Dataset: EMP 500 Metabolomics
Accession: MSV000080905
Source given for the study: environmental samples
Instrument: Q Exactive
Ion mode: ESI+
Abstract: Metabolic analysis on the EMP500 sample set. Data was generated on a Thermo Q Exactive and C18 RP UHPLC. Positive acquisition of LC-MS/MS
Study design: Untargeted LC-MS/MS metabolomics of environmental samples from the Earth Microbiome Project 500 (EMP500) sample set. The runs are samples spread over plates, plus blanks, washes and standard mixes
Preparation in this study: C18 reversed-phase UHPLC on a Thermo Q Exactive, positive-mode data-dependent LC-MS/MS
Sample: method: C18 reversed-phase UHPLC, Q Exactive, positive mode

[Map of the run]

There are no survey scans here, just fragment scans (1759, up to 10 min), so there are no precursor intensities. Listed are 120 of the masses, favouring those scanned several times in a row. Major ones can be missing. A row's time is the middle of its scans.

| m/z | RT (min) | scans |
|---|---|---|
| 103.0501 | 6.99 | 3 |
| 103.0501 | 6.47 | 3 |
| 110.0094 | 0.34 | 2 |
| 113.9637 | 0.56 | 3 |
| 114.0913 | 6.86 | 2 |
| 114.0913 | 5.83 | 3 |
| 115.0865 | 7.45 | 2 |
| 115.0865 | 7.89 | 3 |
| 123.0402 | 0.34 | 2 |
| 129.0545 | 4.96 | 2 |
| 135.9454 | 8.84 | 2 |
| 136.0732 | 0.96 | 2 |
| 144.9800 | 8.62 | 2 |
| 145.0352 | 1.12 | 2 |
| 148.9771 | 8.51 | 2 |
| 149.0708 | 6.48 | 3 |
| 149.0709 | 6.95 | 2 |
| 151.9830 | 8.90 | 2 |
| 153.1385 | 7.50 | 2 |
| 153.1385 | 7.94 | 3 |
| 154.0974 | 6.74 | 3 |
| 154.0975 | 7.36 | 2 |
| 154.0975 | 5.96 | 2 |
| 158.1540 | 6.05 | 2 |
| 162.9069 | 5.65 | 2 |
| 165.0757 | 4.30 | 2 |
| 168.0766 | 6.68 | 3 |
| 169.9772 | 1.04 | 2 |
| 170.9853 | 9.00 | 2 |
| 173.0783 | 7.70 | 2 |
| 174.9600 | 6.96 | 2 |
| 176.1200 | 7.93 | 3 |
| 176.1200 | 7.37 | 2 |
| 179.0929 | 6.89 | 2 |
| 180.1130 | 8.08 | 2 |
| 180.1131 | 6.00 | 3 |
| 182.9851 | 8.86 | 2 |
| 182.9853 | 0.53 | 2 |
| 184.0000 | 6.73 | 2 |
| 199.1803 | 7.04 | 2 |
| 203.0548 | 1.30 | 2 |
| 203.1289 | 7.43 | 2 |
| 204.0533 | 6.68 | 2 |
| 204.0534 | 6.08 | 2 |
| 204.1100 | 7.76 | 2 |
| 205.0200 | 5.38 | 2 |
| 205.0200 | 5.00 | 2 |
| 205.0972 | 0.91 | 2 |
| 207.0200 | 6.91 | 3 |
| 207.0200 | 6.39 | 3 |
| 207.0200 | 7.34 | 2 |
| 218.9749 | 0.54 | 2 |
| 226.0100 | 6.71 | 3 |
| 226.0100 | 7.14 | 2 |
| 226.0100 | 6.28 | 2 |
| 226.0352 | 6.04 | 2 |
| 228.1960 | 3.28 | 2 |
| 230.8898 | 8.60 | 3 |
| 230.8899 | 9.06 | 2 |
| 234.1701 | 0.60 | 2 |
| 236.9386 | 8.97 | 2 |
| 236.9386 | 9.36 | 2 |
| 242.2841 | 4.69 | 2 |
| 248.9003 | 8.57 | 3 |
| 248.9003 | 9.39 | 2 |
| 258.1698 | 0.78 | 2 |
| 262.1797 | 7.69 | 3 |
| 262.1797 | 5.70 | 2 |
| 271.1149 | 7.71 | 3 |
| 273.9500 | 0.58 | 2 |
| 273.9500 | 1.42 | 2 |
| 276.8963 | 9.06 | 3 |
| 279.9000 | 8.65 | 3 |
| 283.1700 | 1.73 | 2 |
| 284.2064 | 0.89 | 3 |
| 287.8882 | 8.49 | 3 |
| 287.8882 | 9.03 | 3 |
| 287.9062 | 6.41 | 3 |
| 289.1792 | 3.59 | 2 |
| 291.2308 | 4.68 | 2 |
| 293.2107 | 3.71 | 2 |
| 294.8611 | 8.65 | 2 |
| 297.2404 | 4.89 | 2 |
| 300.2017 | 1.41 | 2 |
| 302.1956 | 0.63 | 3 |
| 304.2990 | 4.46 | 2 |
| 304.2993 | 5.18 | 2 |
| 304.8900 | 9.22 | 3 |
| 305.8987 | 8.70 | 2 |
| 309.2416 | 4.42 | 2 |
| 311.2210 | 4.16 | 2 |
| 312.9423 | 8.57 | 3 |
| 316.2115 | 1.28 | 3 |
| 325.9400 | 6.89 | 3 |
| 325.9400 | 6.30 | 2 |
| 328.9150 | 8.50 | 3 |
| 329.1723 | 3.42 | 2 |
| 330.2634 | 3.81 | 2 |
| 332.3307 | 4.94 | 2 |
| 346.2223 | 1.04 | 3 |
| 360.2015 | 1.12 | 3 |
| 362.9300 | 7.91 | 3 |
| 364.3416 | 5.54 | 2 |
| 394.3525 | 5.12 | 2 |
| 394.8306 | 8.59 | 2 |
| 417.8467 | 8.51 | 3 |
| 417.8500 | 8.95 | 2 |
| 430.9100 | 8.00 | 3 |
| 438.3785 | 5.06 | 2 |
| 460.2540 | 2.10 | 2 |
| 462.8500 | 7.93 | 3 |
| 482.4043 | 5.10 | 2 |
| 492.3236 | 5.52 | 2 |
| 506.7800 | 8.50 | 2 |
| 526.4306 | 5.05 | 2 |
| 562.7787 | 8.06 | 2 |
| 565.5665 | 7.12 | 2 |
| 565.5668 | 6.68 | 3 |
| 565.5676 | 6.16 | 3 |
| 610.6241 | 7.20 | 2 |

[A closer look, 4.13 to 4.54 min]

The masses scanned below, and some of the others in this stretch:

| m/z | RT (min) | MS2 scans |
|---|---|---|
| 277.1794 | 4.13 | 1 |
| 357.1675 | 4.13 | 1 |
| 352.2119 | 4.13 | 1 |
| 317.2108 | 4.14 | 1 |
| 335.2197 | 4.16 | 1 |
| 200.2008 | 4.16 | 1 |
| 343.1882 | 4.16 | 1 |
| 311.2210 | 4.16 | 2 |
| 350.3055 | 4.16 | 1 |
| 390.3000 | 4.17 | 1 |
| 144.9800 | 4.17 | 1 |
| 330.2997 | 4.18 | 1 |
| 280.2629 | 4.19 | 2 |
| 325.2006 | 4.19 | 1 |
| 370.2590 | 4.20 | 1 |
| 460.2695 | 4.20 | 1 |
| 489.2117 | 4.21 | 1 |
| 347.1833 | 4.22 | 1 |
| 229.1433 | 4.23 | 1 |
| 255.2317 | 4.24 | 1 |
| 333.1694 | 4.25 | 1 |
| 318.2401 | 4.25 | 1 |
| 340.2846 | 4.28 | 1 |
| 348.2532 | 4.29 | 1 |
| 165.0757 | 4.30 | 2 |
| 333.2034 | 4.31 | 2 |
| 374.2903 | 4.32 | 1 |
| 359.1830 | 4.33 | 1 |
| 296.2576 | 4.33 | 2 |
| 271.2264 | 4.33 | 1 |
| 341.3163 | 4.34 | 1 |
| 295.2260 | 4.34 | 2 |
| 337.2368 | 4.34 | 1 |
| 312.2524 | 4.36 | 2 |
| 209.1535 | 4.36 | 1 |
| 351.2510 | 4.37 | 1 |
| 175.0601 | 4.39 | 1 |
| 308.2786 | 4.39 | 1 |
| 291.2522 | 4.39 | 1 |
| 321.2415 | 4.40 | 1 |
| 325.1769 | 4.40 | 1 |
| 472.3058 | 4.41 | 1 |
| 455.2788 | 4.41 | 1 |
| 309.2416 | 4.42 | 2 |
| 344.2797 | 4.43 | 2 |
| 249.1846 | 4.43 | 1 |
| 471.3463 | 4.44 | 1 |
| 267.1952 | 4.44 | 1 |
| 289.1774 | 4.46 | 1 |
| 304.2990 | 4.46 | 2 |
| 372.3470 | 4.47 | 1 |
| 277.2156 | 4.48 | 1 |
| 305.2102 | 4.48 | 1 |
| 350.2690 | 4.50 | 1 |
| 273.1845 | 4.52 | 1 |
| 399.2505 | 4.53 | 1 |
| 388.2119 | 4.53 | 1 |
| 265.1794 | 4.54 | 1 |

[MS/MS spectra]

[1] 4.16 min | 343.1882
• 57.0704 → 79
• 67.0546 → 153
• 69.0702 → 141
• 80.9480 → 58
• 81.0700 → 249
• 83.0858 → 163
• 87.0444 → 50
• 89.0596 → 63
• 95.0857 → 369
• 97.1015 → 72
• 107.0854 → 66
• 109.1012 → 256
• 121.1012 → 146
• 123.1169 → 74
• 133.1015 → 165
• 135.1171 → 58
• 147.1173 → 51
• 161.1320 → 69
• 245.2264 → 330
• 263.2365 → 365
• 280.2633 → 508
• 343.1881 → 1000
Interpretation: Ion formula probably C21H27O4+. This scan alone may not settle the call.
Peak assignments:
- m/z 57.0704 C4H9+
- m/z 67.0546 C5H7+
- m/z 69.0702 C5H9+
- m/z 81.0700 C6H9+
- m/z 83.0858 C6H11+
- m/z 87.0444 C4H7O2+
- m/z 95.0857 C7H11+
- m/z 97.1015 C7H13+
- m/z 107.0854 C8H11+
- m/z 109.1012 C8H13+
- m/z 121.1012 C9H13+
- m/z 123.1169 C9H15+
- m/z 133.1015 C10H13+
- m/z 135.1171 C10H15+
- m/z 147.1173 C11H15+
- m/z 161.1320 C12H17+
- m/z 343.1881 C21H27O4+ (precursor)

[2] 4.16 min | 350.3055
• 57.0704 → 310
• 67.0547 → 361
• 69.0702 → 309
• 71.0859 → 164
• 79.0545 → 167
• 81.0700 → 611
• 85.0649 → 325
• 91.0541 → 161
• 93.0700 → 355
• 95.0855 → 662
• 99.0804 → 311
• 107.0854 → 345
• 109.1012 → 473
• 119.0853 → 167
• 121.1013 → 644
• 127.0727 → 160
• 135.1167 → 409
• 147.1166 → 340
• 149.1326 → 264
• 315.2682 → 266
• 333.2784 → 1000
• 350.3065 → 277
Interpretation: The ion is C22H40NO2+.
Peak assignments:
- m/z 57.0704 C4H9+
- m/z 67.0547 C5H7+
- m/z 69.0702 C5H9+
- m/z 71.0859 C5H11+
- m/z 79.0545 C6H7+
- m/z 81.0700 C6H9+
- m/z 85.0649 C5H9O+
- m/z 91.0541 C7H7+
- m/z 93.0700 C7H9+
- m/z 95.0855 C7H11+
- m/z 99.0804 C6H11O+
- m/z 107.0854 C8H11+
- m/z 109.1012 C8H13+
- m/z 119.0853 C9H11+
- m/z 121.1013 C9H13+
- m/z 135.1167 C10H15+
- m/z 147.1166 C11H15+
- m/z 149.1326 C11H17+
- m/z 315.2682 C22H35O+
- m/z 333.2784 C22H37O2+
- m/z 350.3065 C22H40NO2+ (precursor)

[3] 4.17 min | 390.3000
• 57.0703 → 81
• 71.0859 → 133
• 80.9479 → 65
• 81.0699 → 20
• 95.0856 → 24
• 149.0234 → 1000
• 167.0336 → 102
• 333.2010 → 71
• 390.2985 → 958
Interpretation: Ion formula probably C24H40NO3+. Class: Benzene and substituted derivatives.
Peak assignments:
- m/z 57.0703 C4H9+
- m/z 71.0859 C5H11+
- m/z 149.0234 C8H5O3+
- m/z 390.2985 C24H40NO3+ (precursor)

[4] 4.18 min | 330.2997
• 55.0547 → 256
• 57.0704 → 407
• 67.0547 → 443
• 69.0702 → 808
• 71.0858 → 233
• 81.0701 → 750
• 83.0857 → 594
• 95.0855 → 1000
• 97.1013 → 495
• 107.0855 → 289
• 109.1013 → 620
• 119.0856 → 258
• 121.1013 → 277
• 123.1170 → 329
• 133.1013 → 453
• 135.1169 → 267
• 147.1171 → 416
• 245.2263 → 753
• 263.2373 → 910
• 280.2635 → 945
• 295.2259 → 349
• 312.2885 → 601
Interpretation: The ion is C19H40NO3+. Class: Fatty Acyls.
Peak assignments:
- m/z 55.0547 C4H7+
- m/z 57.0704 C4H9+
- m/z 67.0547 C5H7+
- m/z 69.0702 C5H9+
- m/z 71.0858 C5H11+
- m/z 81.0701 C6H9+
- m/z 83.0857 C6H11+
- m/z 95.0855 C7H11+
- m/z 97.1013 C7H13+
- m/z 107.0855 C8H11+
- m/z 109.1013 C8H13+
- m/z 119.0856 C9H11+
- m/z 121.1013 C9H13+
- m/z 123.1170 C9H15+
- m/z 133.1013 C10H13+
- m/z 135.1169 C10H15+
- m/z 147.1171 C11H15+
- m/z 245.2263 C18H29+
- m/z 263.2373 C18H31O+
- m/z 280.2635 C18H34NO+
- m/z 312.2885 C19H38NO2+

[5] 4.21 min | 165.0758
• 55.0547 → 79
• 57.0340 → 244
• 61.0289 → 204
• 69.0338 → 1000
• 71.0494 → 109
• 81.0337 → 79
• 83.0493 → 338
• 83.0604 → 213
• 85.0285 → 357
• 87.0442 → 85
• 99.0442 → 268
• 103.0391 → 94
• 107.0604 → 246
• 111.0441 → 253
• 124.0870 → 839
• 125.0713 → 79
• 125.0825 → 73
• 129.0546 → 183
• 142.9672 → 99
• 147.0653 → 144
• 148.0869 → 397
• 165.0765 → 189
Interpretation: Ion C6H13O5+, likely [M+H]+ of C6H12O5; structure open.
Structure candidates, most likely first:
- 1,5-anhydro-glucitol, OCC1OCC(O)C(O)C1O as [M+H]+, p=0.06
- 2-[(1R)-1,2-dihydroxyethyl]oxolane-3,4-diol, OCC(O)C1OCC(O)C1O as [M+H]+, p=0.05
- Mannitol, OCC(O)C(O)C(O)C(O)CO as [M+H-H2O]+, p=0.04
- Arabino-2-deoxyhexose, OCC1OC(O)CC(O)C1O as [M+H]+, p=0.04
- not listed, p=0.81
Peak assignments:
- m/z 55.0547 C4H7+
- m/z 57.0340 C3H5O+
- m/z 61.0289 C2H5O2+
- m/z 69.0338 C4H5O+
- m/z 71.0494 C4H7O+
- m/z 81.0337 C5H5O+
- m/z 83.0493 C5H7O+
- m/z 85.0285 C4H5O2+
- m/z 87.0442 C4H7O2+
- m/z 99.0442 C5H7O2+
- m/z 103.0391 C4H7O3+
- m/z 111.0441 C6H7O2+
- m/z 129.0546 C6H9O3+
- m/z 147.0653 C6H11O4+
- m/z 165.0765 C6H13O5+ (precursor)

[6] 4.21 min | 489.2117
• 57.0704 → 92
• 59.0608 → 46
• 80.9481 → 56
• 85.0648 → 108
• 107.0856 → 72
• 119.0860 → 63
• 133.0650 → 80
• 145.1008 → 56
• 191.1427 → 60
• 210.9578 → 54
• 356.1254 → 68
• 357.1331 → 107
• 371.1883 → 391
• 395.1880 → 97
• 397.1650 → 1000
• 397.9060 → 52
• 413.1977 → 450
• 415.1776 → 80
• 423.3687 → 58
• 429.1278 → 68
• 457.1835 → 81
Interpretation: Ion C26H33O9+, likely [M+H]+ of C26H32O9; structure open.
Peak assignments:
- m/z 57.0704 C4H9+
- m/z 85.0648 C5H9O+
- m/z 107.0856 C8H11+
- m/z 119.0860 C9H11+
- m/z 133.0650 C9H9O+
- m/z 145.1008 C11H13+
- m/z 191.1427 C13H19O+
- m/z 357.1331 C20H21O6+
- m/z 395.1880 C24H27O5+
- m/z 397.1650 C23H25O6+
- m/z 413.1977 C24H29O6+
- m/z 415.1776 C23H27O7+
- m/z 457.1835 C25H29O8+

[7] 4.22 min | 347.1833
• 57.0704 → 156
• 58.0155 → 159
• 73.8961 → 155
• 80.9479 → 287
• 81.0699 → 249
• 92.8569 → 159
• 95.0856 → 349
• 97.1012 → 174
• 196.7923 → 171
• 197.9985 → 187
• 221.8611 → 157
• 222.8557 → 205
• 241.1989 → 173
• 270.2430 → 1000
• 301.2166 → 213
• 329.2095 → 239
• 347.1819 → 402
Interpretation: Ion formula probably C20H27O5+. This scan alone may not settle the call.

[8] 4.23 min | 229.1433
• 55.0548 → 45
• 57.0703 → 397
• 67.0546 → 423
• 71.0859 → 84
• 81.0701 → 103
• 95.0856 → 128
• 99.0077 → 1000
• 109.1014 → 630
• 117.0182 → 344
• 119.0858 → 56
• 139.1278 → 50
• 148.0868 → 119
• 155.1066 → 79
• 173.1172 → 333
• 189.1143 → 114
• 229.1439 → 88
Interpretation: Ion C12H21O4+, likely [M+H]+ of C12H20O4; structure open. This scan alone may not settle the call.
Peak assignments:
- m/z 55.0548 C4H7+
- m/z 57.0703 C4H9+
- m/z 67.0546 C5H7+
- m/z 71.0859 C5H11+
- m/z 81.0701 C6H9+
- m/z 95.0856 C7H11+
- m/z 99.0077 C4H3O3+
- m/z 109.1014 C8H13+
- m/z 117.0182 C4H5O4+
- m/z 119.0858 C9H11+
- m/z 155.1066 C9H15O2+
- m/z 173.1172 C9H17O3+
- m/z 229.1439 C12H21O4+ (precursor)

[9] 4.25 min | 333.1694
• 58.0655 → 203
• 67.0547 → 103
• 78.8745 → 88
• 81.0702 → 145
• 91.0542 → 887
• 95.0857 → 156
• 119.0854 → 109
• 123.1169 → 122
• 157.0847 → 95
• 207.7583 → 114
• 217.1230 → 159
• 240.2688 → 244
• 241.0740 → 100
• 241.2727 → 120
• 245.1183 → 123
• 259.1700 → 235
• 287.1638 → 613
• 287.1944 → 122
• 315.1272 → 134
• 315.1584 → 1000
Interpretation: The ion is C19H25O5+.
Structure candidates for C19H24O5 [M+H]+, most likely first:
- CC1=CC2(C=C(C(=O)O)C34CCCC(C)(C)C3CC2OC4)OC1=O, p=0.13
- not listed, p=0.87
Peak assignments:
- m/z 67.0547 C5H7+
- m/z 81.0702 C6H9+
- m/z 91.0542 C7H7+
- m/z 95.0857 C7H11+
- m/z 119.0854 C9H11+
- m/z 123.1169 C9H15+
- m/z 217.1230 C14H17O2+
- m/z 245.1183 C15H17O3+
- m/z 259.1700 C17H23O2+
- m/z 287.1638 C18H23O3+
- m/z 315.1584 C19H23O4+

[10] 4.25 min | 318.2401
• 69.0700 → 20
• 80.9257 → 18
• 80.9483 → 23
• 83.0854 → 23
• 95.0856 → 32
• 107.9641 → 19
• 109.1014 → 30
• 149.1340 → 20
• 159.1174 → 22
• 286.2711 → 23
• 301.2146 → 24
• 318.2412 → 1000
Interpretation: The ion is C18H33NNaO2+. This ion alone may not settle the call.
Peak assignments:
- m/z 69.0700 C5H9+
- m/z 83.0854 C6H11+
- m/z 95.0856 C7H11+
- m/z 109.1014 C8H13+
- m/z 159.1174 C12H15+
- m/z 301.2146 C18H30NaO2+
- m/z 318.2412 C18H33NNaO2+ (precursor)

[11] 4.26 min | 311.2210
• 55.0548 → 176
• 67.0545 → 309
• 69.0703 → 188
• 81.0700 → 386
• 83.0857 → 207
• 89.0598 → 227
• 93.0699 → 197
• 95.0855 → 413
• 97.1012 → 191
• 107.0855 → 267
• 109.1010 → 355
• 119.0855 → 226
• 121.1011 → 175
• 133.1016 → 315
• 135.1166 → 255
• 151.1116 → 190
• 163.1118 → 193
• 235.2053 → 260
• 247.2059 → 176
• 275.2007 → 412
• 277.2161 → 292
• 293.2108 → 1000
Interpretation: The ion is C18H31O4+.
Peak assignments:
- m/z 55.0548 C4H7+
- m/z 67.0545 C5H7+
- m/z 69.0703 C5H9+
- m/z 81.0700 C6H9+
- m/z 83.0857 C6H11+
- m/z 93.0699 C7H9+
- m/z 95.0855 C7H11+
- m/z 97.1012 C7H13+
- m/z 107.0855 C8H11+
- m/z 109.1010 C8H13+
- m/z 119.0855 C9H11+
- m/z 121.1011 C9H13+
- m/z 133.1016 C10H13+
- m/z 135.1166 C10H15+
- m/z 151.1116 C10H15O+
- m/z 163.1118 C11H15O+
- m/z 235.2053 C16H27O+
- m/z 247.2059 C17H27O+
- m/z 275.2007 C18H27O2+
- m/z 293.2108 C18H29O3+

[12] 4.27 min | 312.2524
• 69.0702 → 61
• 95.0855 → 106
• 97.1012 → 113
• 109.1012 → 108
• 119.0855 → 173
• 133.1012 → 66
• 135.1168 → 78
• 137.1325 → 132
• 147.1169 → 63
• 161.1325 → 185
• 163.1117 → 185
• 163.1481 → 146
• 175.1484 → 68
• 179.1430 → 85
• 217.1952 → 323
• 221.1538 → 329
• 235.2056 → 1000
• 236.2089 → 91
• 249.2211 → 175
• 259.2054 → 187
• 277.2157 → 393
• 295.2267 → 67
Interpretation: Ion formula probably C18H34NO3+.
Structure candidates for C18H30O3 [M+NH4]+, most likely first:
- CC(=O)OC1(C)CCC2C(C)(C)CCCC2(C)C1CC=O, p=0.21
- CC(=O)OC1CC2(C)OCCC2C2(C)CCCC(C)(C)C12, p=0.06
- not listed, p=0.73
Peak assignments:
- m/z 69.0702 C5H9+
- m/z 95.0855 C7H11+
- m/z 97.1012 C7H13+
- m/z 109.1012 C8H13+
- m/z 119.0855 C9H11+
- m/z 133.1012 C10H13+
- m/z 135.1168 C10H15+
- m/z 137.1325 C10H17+
- m/z 147.1169 C11H15+
- m/z 161.1325 C12H17+
- m/z 163.1117 C11H15O+
- m/z 163.1481 C12H19+
- m/z 179.1430 C12H19O+
- m/z 217.1952 C16H25+
- m/z 235.2056 C16H27O+
- m/z 249.2211 C17H29O+
- m/z 259.2054 C18H27O+
- m/z 277.2157 C18H29O2+
- m/z 295.2267 C18H31O3+

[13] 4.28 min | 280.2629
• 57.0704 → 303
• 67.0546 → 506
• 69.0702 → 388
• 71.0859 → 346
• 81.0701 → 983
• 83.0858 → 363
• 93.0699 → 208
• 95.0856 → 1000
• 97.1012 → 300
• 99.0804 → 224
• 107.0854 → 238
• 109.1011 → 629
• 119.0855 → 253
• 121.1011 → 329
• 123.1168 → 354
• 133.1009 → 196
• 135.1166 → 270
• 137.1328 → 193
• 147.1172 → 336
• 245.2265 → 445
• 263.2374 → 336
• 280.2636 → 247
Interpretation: The ion is C18H34NO+.
Peak assignments:
- m/z 57.0704 C4H9+
- m/z 67.0546 C5H7+
- m/z 69.0702 C5H9+
- m/z 71.0859 C5H11+
- m/z 81.0701 C6H9+
- m/z 83.0858 C6H11+
- m/z 93.0699 C7H9+
- m/z 95.0856 C7H11+
- m/z 97.1012 C7H13+
- m/z 99.0804 C6H11O+
- m/z 107.0854 C8H11+
- m/z 109.1011 C8H13+
- m/z 119.0855 C9H11+
- m/z 121.1011 C9H13+
- m/z 123.1168 C9H15+
- m/z 133.1009 C10H13+
- m/z 135.1166 C10H15+
- m/z 137.1328 C10H17+
- m/z 147.1172 C11H15+
- m/z 245.2265 C18H29+
- m/z 263.2374 C18H31O+
- m/z 280.2636 C18H34NO+ (precursor)

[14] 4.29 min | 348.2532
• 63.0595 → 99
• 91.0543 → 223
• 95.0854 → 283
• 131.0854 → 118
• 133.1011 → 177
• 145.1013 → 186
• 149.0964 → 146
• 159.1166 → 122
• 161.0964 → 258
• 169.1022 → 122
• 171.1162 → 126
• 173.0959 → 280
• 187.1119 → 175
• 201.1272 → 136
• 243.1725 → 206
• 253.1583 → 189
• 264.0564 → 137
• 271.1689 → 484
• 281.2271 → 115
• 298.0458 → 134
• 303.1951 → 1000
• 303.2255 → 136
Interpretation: The ion is C21H34NO3+.
Peak assignments:
- m/z 91.0543 C7H7+
- m/z 95.0854 C7H11+
- m/z 131.0854 C10H11+
- m/z 133.1011 C10H13+
- m/z 145.1013 C11H13+
- m/z 149.0964 C10H13O+
- m/z 159.1166 C12H15+
- m/z 161.0964 C11H13O+
- m/z 169.1022 C13H13+
- m/z 171.1162 C13H15+
- m/z 173.0959 C12H13O+
- m/z 187.1119 C13H15O+
- m/z 201.1272 C14H17O+
- m/z 253.1583 C18H21O+
- m/z 271.1689 C18H23O2+
- m/z 303.1951 C19H27O3+

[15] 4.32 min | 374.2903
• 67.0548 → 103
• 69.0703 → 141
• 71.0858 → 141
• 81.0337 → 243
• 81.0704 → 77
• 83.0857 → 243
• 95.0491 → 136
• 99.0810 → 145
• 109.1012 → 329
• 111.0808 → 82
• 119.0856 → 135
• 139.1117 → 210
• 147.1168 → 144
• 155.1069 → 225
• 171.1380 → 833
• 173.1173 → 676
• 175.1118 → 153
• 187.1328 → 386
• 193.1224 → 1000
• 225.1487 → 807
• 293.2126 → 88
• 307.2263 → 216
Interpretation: Ion C20H40NO5+, likely [M+NH4]+ of C20H36O5; structure open.
Peak assignments:
- m/z 67.0548 C5H7+
- m/z 69.0703 C5H9+
- m/z 71.0858 C5H11+
- m/z 81.0337 C5H5O+
- m/z 81.0704 C6H9+
- m/z 83.0857 C6H11+
- m/z 95.0491 C6H7O+
- m/z 99.0810 C6H11O+
- m/z 109.1012 C8H13+
- m/z 111.0808 C7H11O+
- m/z 119.0856 C9H11+
- m/z 139.1117 C9H15O+
- m/z 147.1168 C11H15+
- m/z 155.1069 C9H15O2+
- m/z 171.1380 C10H19O2+
- m/z 173.1173 C9H17O3+
- m/z 175.1118 C12H15O+
- m/z 187.1328 C10H19O3+
- m/z 193.1224 C12H17O2+
- m/z 293.2126 C18H29O3+
- m/z 307.2263 C19H31O3+

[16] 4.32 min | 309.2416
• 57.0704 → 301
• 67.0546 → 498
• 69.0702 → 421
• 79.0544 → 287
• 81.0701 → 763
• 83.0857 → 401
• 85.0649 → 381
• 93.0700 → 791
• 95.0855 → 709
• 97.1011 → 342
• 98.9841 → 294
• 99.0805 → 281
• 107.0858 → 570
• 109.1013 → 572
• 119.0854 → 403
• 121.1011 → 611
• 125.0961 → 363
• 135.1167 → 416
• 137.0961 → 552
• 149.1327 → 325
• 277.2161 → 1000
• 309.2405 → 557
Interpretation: The ion is C19H33O3+. Class: Fatty Acyls.
Peak assignments:
- m/z 57.0704 C4H9+
- m/z 67.0546 C5H7+
- m/z 69.0702 C5H9+
- m/z 79.0544 C6H7+
- m/z 81.0701 C6H9+
- m/z 83.0857 C6H11+
- m/z 85.0649 C5H9O+
- m/z 93.0700 C7H9+
- m/z 95.0855 C7H11+
- m/z 97.1011 C7H13+
- m/z 99.0805 C6H11O+
- m/z 107.0858 C8H11+
- m/z 109.1013 C8H13+
- m/z 119.0854 C9H11+
- m/z 121.1011 C9H13+
- m/z 125.0961 C8H13O+
- m/z 135.1167 C10H15+
- m/z 137.0961 C9H13O+
- m/z 149.1327 C11H17+
- m/z 277.2161 C18H29O2+
- m/z 309.2405 C19H33O3+ (precursor)

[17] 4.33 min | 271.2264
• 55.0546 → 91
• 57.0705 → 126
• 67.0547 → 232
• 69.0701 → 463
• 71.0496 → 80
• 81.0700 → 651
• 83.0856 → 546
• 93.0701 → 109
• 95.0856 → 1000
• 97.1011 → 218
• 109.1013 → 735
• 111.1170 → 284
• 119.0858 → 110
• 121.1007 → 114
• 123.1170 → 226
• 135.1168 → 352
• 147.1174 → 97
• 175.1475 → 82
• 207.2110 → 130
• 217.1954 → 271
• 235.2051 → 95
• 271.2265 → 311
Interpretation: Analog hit: 8-hydroxy-8-(3-octyloxiran-2-yl)octanoic acid | CCCCCCCCC1OC1C(O)CCCCCCC(=O)O | [M+H]+ | delta -44.0262 | -C2H4O. So [M+H]+ of C16H30O3. The scaffold is a hypothesis.
Peak assignments:
- m/z 55.0546 C4H7+
- m/z 57.0705 C4H9+
- m/z 67.0547 C5H7+
- m/z 69.0701 C5H9+
- m/z 81.0700 C6H9+
- m/z 83.0856 C6H11+
- m/z 93.0701 C7H9+
- m/z 95.0856 C7H11+
- m/z 97.1011 C7H13+
- m/z 109.1013 C8H13+
- m/z 111.1170 C8H15+
- m/z 121.1007 C9H13+
- m/z 123.1170 C9H15+
- m/z 135.1168 C10H15+
- m/z 217.1954 C16H25+
- m/z 235.2051 C16H27O+
- m/z 271.2265 C16H31O3+ (precursor)

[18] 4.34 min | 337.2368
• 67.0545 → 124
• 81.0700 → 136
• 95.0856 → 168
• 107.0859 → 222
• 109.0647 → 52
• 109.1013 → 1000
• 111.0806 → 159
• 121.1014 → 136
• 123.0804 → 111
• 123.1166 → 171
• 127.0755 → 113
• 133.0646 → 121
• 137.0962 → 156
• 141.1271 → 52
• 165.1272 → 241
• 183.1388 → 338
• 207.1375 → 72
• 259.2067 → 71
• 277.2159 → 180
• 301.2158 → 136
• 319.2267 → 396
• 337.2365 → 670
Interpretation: The ion is C20H33O4+.
Peak assignments:
- m/z 67.0545 C5H7+
- m/z 81.0700 C6H9+
- m/z 95.0856 C7H11+
- m/z 107.0859 C8H11+
- m/z 109.0647 C7H9O+
- m/z 109.1013 C8H13+
- m/z 111.0806 C7H11O+
- m/z 121.1014 C9H13+
- m/z 123.0804 C8H11O+
- m/z 123.1166 C9H15+
- m/z 127.0755 C7H11O2+
- m/z 133.0646 C9H9O+
- m/z 137.0962 C9H13O+
- m/z 141.1271 C9H17O+
- m/z 165.1272 C11H17O+
- m/z 183.1388 C11H19O2+
- m/z 207.1375 C13H19O2+
- m/z 259.2067 C18H27O+
- m/z 277.2159 C18H29O2+
- m/z 301.2158 C20H29O2+
- m/z 319.2267 C20H31O3+
- m/z 337.2365 C20H33O4+ (precursor)

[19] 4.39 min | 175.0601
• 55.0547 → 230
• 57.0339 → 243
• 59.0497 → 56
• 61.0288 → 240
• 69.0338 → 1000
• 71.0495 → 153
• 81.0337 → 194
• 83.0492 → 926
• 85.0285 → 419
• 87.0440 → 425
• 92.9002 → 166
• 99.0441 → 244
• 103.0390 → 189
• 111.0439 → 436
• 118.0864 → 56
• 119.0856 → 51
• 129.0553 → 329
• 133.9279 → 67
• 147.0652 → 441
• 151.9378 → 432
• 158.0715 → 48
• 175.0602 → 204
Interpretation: The ion is C7H11O5+.
Peak assignments:
- m/z 55.0547 C4H7+
- m/z 57.0339 C3H5O+
- m/z 59.0497 C3H7O+
- m/z 61.0288 C2H5O2+
- m/z 69.0338 C4H5O+
- m/z 71.0495 C4H7O+
- m/z 81.0337 C5H5O+
- m/z 83.0492 C5H7O+
- m/z 85.0285 C4H5O2+
- m/z 87.0440 C4H7O2+
- m/z 99.0441 C5H7O2+
- m/z 103.0390 C4H7O3+
- m/z 111.0439 C6H7O2+
- m/z 129.0553 C6H9O3+
- m/z 147.0652 C6H11O4+
- m/z 175.0602 C7H11O5+ (precursor)

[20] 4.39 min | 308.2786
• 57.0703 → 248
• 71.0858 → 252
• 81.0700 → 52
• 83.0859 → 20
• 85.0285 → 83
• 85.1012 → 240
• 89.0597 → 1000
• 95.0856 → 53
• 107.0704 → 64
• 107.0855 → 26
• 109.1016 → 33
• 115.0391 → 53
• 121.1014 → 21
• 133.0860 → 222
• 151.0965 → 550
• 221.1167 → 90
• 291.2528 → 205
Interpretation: Ion C16H38NO4+, likely [M+NH4]+ of C16H34O4; structure open. Class: Organooxygen compounds.
Structure candidates for C16H34O4 [M+NH4]+, most likely first:
- 2-[2-(2-decoxyethoxy)ethoxy]ethanol, CCCCCCCCCCOCCOCCOCCO, p=0.49
- 2-[2-[2-(8-methylnonoxy)ethoxy]ethoxy]ethanol, CC(C)CCCCCCCOCCOCCOCCO, p=0.14
- 2-[2-[2-(3-methylnonoxy)ethoxy]ethoxy]ethanol, CCCCCCC(C)CCOCCOCCOCCO, p=0.06
- 2-[2-[2-(7-methylnonoxy)ethoxy]ethoxy]ethanol, CCC(C)CCCCCCOCCOCCOCCO, p=0.04
- not listed, p=0.27
Peak assignments:
- m/z 57.0703 C4H9+
- m/z 71.0858 C5H11+
- m/z 81.0700 C6H9+
- m/z 85.0285 C4H5O2+
- m/z 85.1012 C6H13+
- m/z 95.0856 C7H11+
- m/z 107.0704 C4H11O3+
- m/z 151.0965 C6H15O4+
- m/z 291.2528 C16H35O4+

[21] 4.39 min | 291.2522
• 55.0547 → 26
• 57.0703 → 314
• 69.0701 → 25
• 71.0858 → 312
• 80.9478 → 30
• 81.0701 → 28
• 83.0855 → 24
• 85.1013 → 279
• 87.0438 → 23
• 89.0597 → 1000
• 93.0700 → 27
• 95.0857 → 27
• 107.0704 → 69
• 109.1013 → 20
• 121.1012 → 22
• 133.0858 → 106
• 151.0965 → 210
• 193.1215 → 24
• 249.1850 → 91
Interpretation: Comes out with scan 20, and the two masses fit one molecule, C16H34O4, as [M+NH4]+ there and [M+H]+ here. [M+H]+ of C16H34O4; a weak lead is 2-[2-(2-decoxyethoxy)ethoxy]ethanol, CCCCCCCCCCOCCOCCOCCO or something close to it. Class: Organooxygen compounds.
Peak assignments:
- m/z 57.0703 C4H9+
- m/z 71.0858 C5H11+
- m/z 85.1013 C6H13+
- m/z 107.0704 C4H11O3+
- m/z 151.0965 C6H15O4+

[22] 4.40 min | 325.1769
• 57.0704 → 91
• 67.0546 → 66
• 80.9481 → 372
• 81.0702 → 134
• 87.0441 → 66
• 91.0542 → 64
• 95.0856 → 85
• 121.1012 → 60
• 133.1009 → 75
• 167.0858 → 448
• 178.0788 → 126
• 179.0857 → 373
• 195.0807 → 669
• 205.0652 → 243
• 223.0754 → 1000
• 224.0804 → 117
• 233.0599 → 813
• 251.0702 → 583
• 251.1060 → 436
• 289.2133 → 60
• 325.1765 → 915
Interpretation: The ion is C14H30O6P+. This scan alone may not settle the call. Much of the strong signal is not assigned to this ion.

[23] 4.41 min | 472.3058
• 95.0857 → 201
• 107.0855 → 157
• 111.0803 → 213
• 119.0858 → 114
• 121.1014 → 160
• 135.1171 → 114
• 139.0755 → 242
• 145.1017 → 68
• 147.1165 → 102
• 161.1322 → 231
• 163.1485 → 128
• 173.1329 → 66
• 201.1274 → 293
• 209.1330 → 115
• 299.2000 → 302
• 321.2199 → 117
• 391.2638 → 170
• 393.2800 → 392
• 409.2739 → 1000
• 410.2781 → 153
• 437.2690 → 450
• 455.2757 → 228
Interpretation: Ion C28H42NO5+, likely [M+NH4]+ of C28H38O5; structure open.
Peak assignments:
- m/z 95.0857 C7H11+
- m/z 107.0855 C8H11+
- m/z 111.0803 C7H11O+
- m/z 119.0858 C9H11+
- m/z 121.1014 C9H13+
- m/z 135.1171 C10H15+
- m/z 139.0755 C8H11O2+
- m/z 145.1017 C11H13+
- m/z 147.1165 C11H15+
- m/z 161.1322 C12H17+
- m/z 163.1485 C12H19+
- m/z 173.1329 C13H17+
- m/z 201.1274 C14H17O+
- m/z 209.1330 C16H17+
- m/z 299.2000 C20H27O2+
- m/z 321.2199 C23H29O+
- m/z 391.2638 C27H35O2+
- m/z 393.2800 C27H37O2+
- m/z 409.2739 C27H37O3+
- m/z 437.2690 C28H37O4+

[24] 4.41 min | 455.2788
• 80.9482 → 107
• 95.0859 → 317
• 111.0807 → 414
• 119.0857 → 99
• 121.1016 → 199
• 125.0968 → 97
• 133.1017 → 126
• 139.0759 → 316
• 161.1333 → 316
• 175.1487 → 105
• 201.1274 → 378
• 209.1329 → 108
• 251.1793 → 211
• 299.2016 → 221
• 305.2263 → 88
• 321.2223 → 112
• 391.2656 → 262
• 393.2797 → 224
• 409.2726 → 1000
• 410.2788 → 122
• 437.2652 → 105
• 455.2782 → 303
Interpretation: Comes out with scan 23, and together they fit one molecule, C28H38O5, as [M+NH4]+ there and [M+H]+ here. That would make the ion C28H39O5+.
Peak assignments:
- m/z 95.0859 C7H11+
- m/z 111.0807 C7H11O+
- m/z 119.0857 C9H11+
- m/z 121.1016 C9H13+
- m/z 125.0968 C8H13O+
- m/z 133.1017 C10H13+
- m/z 139.0759 C8H11O2+
- m/z 161.1333 C12H17+
- m/z 175.1487 C13H19+
- m/z 201.1274 C14H17O+
- m/z 209.1329 C16H17+
- m/z 251.1793 C19H23+
- m/z 299.2016 C20H27O2+
- m/z 305.2263 C23H29+
- m/z 321.2223 C23H29O+
- m/z 391.2656 C27H35O2+
- m/z 393.2797 C27H37O2+
- m/z 409.2726 C27H37O3+
- m/z 455.2782 C28H39O5+ (precursor)

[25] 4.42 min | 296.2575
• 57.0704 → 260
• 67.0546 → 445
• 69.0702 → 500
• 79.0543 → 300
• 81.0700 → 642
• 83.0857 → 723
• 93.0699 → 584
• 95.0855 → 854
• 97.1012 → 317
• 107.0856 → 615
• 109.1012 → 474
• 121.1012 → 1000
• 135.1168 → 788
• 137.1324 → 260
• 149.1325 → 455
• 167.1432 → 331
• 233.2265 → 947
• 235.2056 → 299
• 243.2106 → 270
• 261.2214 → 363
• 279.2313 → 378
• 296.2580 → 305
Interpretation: The ion is C18H34NO2+.
Peak assignments:
- m/z 57.0704 C4H9+
- m/z 67.0546 C5H7+
- m/z 69.0702 C5H9+
- m/z 79.0543 C6H7+
- m/z 81.0700 C6H9+
- m/z 83.0857 C6H11+
- m/z 93.0699 C7H9+
- m/z 95.0855 C7H11+
- m/z 97.1012 C7H13+
- m/z 107.0856 C8H11+
- m/z 109.1012 C8H13+
- m/z 121.1012 C9H13+
- m/z 135.1168 C10H15+
- m/z 137.1324 C10H17+
- m/z 149.1325 C11H17+
- m/z 167.1432 C11H19O+
- m/z 233.2265 C17H29+
- m/z 235.2056 C16H27O+
- m/z 243.2106 C18H27+
- m/z 261.2214 C18H29O+
- m/z 279.2313 C18H31O2+
- m/z 296.2580 C18H34NO2+ (precursor)

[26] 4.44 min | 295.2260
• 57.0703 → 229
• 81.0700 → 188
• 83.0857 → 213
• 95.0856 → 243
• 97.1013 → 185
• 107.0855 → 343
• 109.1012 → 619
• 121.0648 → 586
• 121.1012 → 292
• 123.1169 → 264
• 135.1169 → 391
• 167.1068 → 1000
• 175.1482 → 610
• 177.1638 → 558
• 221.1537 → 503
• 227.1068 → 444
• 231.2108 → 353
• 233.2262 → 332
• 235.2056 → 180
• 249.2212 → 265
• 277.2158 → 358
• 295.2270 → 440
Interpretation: The ion is C18H31O3+.
Peak assignments:
- m/z 57.0703 C4H9+
- m/z 81.0700 C6H9+
- m/z 83.0857 C6H11+
- m/z 95.0856 C7H11+
- m/z 97.1013 C7H13+
- m/z 107.0855 C8H11+
- m/z 109.1012 C8H13+
- m/z 121.0648 C8H9O+
- m/z 121.1012 C9H13+
- m/z 123.1169 C9H15+
- m/z 135.1169 C10H15+
- m/z 167.1068 C10H15O2+
- m/z 175.1482 C13H19+
- m/z 177.1638 C13H21+
- m/z 221.1537 C14H21O2+
- m/z 231.2108 C17H27+
- m/z 233.2262 C17H29+
- m/z 235.2056 C16H27O+
- m/z 249.2212 C17H29O+
- m/z 277.2158 C18H29O2+
- m/z 295.2270 C18H31O3+ (precursor)

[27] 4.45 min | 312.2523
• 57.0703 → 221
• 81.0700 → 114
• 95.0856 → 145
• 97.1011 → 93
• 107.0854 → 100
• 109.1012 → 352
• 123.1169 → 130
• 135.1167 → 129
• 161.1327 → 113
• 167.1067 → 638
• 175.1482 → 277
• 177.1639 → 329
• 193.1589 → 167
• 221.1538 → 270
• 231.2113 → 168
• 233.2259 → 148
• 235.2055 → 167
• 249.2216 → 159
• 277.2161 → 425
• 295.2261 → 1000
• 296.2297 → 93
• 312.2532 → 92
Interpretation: The ion is C18H34NO3+.
Peak assignments:
- m/z 57.0703 C4H9+
- m/z 81.0700 C6H9+
- m/z 95.0856 C7H11+
- m/z 97.1011 C7H13+
- m/z 107.0854 C8H11+
- m/z 109.1012 C8H13+
- m/z 123.1169 C9H15+
- m/z 135.1167 C10H15+
- m/z 161.1327 C12H17+
- m/z 167.1067 C10H15O2+
- m/z 177.1639 C13H21+
- m/z 193.1589 C13H21O+
- m/z 231.2113 C17H27+
- m/z 233.2259 C17H29+
- m/z 235.2055 C16H27O+
- m/z 249.2216 C17H29O+
- m/z 277.2161 C18H29O2+
- m/z 295.2261 C18H31O3+
- m/z 312.2532 C18H34NO3+ (precursor)

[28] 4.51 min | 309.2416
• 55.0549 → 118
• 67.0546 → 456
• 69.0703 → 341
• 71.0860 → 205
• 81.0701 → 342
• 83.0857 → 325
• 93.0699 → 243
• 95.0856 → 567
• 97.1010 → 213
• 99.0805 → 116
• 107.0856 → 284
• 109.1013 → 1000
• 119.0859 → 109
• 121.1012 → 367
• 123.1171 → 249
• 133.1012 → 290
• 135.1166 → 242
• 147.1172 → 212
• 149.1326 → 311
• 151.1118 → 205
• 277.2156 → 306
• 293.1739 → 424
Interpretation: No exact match. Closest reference: FA 18:1;O methyl ester ([M+H-H2O]+ 295.2632), shifted by +13.9793 (+O -H2). Ion formula C19H33O3+. Likely change: CH2 oxidized to a carbonyl. Treat the relationship as a lead only.
Peak assignments:
- m/z 55.0549 C4H7+
- m/z 67.0546 C5H7+
- m/z 69.0703 C5H9+
- m/z 71.0860 C5H11+
- m/z 81.0701 C6H9+
- m/z 83.0857 C6H11+
- m/z 93.0699 C7H9+
- m/z 95.0856 C7H11+
- m/z 97.1010 C7H13+
- m/z 99.0805 C6H11O+
- m/z 107.0856 C8H11+
- m/z 109.1013 C8H13+
- m/z 119.0859 C9H11+
- m/z 121.1012 C9H13+
- m/z 123.1171 C9H15+
- m/z 133.1012 C10H13+
- m/z 135.1166 C10H15+
- m/z 147.1172 C11H15+
- m/z 149.1326 C11H17+
- m/z 151.1118 C10H15O+
- m/z 277.2156 C18H29O2+

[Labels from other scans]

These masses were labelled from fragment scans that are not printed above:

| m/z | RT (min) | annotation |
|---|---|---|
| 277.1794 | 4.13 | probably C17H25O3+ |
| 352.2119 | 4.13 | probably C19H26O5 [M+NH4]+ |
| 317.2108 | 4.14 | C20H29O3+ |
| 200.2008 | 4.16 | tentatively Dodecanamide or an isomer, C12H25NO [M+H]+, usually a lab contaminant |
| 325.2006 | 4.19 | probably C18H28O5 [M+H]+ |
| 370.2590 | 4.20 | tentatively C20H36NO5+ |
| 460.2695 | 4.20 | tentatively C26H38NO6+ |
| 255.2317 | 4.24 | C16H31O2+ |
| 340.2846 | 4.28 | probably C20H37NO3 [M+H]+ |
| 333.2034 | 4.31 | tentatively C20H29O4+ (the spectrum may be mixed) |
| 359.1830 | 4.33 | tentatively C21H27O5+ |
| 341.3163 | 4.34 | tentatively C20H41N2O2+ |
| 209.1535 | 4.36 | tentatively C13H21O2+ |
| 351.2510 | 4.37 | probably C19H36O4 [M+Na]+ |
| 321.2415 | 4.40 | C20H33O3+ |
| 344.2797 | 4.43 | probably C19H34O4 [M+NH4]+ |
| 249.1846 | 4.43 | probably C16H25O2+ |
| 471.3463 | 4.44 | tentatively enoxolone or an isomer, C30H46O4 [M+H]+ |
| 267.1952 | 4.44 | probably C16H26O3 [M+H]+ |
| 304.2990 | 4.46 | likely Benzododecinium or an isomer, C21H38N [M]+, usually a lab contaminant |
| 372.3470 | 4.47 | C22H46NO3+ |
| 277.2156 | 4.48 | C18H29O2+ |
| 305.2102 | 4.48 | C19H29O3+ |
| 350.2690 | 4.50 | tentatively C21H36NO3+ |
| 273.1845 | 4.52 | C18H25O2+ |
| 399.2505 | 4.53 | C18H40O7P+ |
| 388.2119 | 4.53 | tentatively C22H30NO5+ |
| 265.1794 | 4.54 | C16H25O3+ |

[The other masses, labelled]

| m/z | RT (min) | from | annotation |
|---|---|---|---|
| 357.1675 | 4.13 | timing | probably [M+Na]+ of the molecule that gives 352.2119 (C19H26O5) |
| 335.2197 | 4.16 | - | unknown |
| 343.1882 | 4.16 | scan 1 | tentatively C21H27O4+ |
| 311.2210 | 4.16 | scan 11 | C18H31O4+ |
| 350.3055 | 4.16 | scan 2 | C22H40NO2+ |
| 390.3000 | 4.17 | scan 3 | tentatively C24H40NO3+ |
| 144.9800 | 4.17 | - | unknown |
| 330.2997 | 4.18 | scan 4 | C19H40NO3+ |
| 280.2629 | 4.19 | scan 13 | C18H34NO+ |
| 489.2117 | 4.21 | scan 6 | probably C26H32O9 [M+H]+ |
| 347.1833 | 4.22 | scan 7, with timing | tentatively C20H27O5+, though it may just be [M+Na]+ of the molecule that gives 325.2006 (C18H28O5) |
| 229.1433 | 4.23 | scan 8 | probably C12H20O4 [M+H]+ |
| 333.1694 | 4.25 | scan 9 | C19H25O5+ |
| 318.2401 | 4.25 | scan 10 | probably C18H33NNaO2+ |
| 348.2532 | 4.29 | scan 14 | C21H34NO3+ |
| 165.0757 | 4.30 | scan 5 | probably C6H12O5 [M+H]+ |
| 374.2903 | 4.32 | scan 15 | probably C20H36O5 [M+NH4]+ |
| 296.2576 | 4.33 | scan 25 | C18H34NO2+ |
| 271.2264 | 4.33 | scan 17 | probably C16H30O3 [M+H]+ |
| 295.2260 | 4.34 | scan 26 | C18H31O3+ |
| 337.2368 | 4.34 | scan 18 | C20H33O4+ |
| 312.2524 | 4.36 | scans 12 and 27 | tentatively C18H34NO3+ |
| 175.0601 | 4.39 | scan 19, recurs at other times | C7H11O5+ (perhaps background, or a peak's tail) |
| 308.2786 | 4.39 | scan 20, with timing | probably [M+NH4]+ of the molecule that gives 291.2522 (tentatively 2-[2-(2-decoxyethoxy)ethoxy]ethanol or an isomer), usually a lab contaminant |
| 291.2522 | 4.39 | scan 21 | tentatively 2-[2-(2-decoxyethoxy)ethoxy]ethanol or an isomer, C16H34O4 [M+H]+, usually a lab contaminant |
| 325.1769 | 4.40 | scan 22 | probably C14H30O6P+ (the spectrum may be mixed) |
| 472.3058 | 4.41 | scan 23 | probably C28H38O5 [M+NH4]+ |
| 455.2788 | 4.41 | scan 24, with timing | probably [M+H]+ of the molecule that gives 472.3058 (C28H38O5) |
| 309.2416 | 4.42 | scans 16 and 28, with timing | probably [M+H-H2O]+ of the molecule that gives 344.2797 (C19H34O4) |
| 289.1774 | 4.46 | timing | probably [M+Na]+ of the molecule that gives 267.1952 (C16H26O3) |

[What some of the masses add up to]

- At 4.13 min, 2 masses probably come from one molecule, C19H26O5: 352.2119 [M+NH4]+ and 357.1675 [M+Na]+.
- At 4.39 min, 2 masses probably come from one molecule, tentatively 2-[2-(2-decoxyethoxy)ethoxy]ethanol or an isomer (C16H34O4), usually a lab contaminant: 291.2522 [M+H]+ and 308.2786 [M+NH4]+.
- At 4.41 min, 2 masses probably come from one molecule, C28H38O5: 472.3058 [M+NH4]+ and 455.2788 [M+H]+.
- At 4.43 min, 2 masses probably come from one molecule, C19H34O4: 344.2797 [M+NH4]+ and 309.2416 [M+H-H2O]+.
- At 4.44 min, 2 masses probably come from one molecule, C16H26O3: 267.1952 [M+H]+ and 289.1774 [M+Na]+.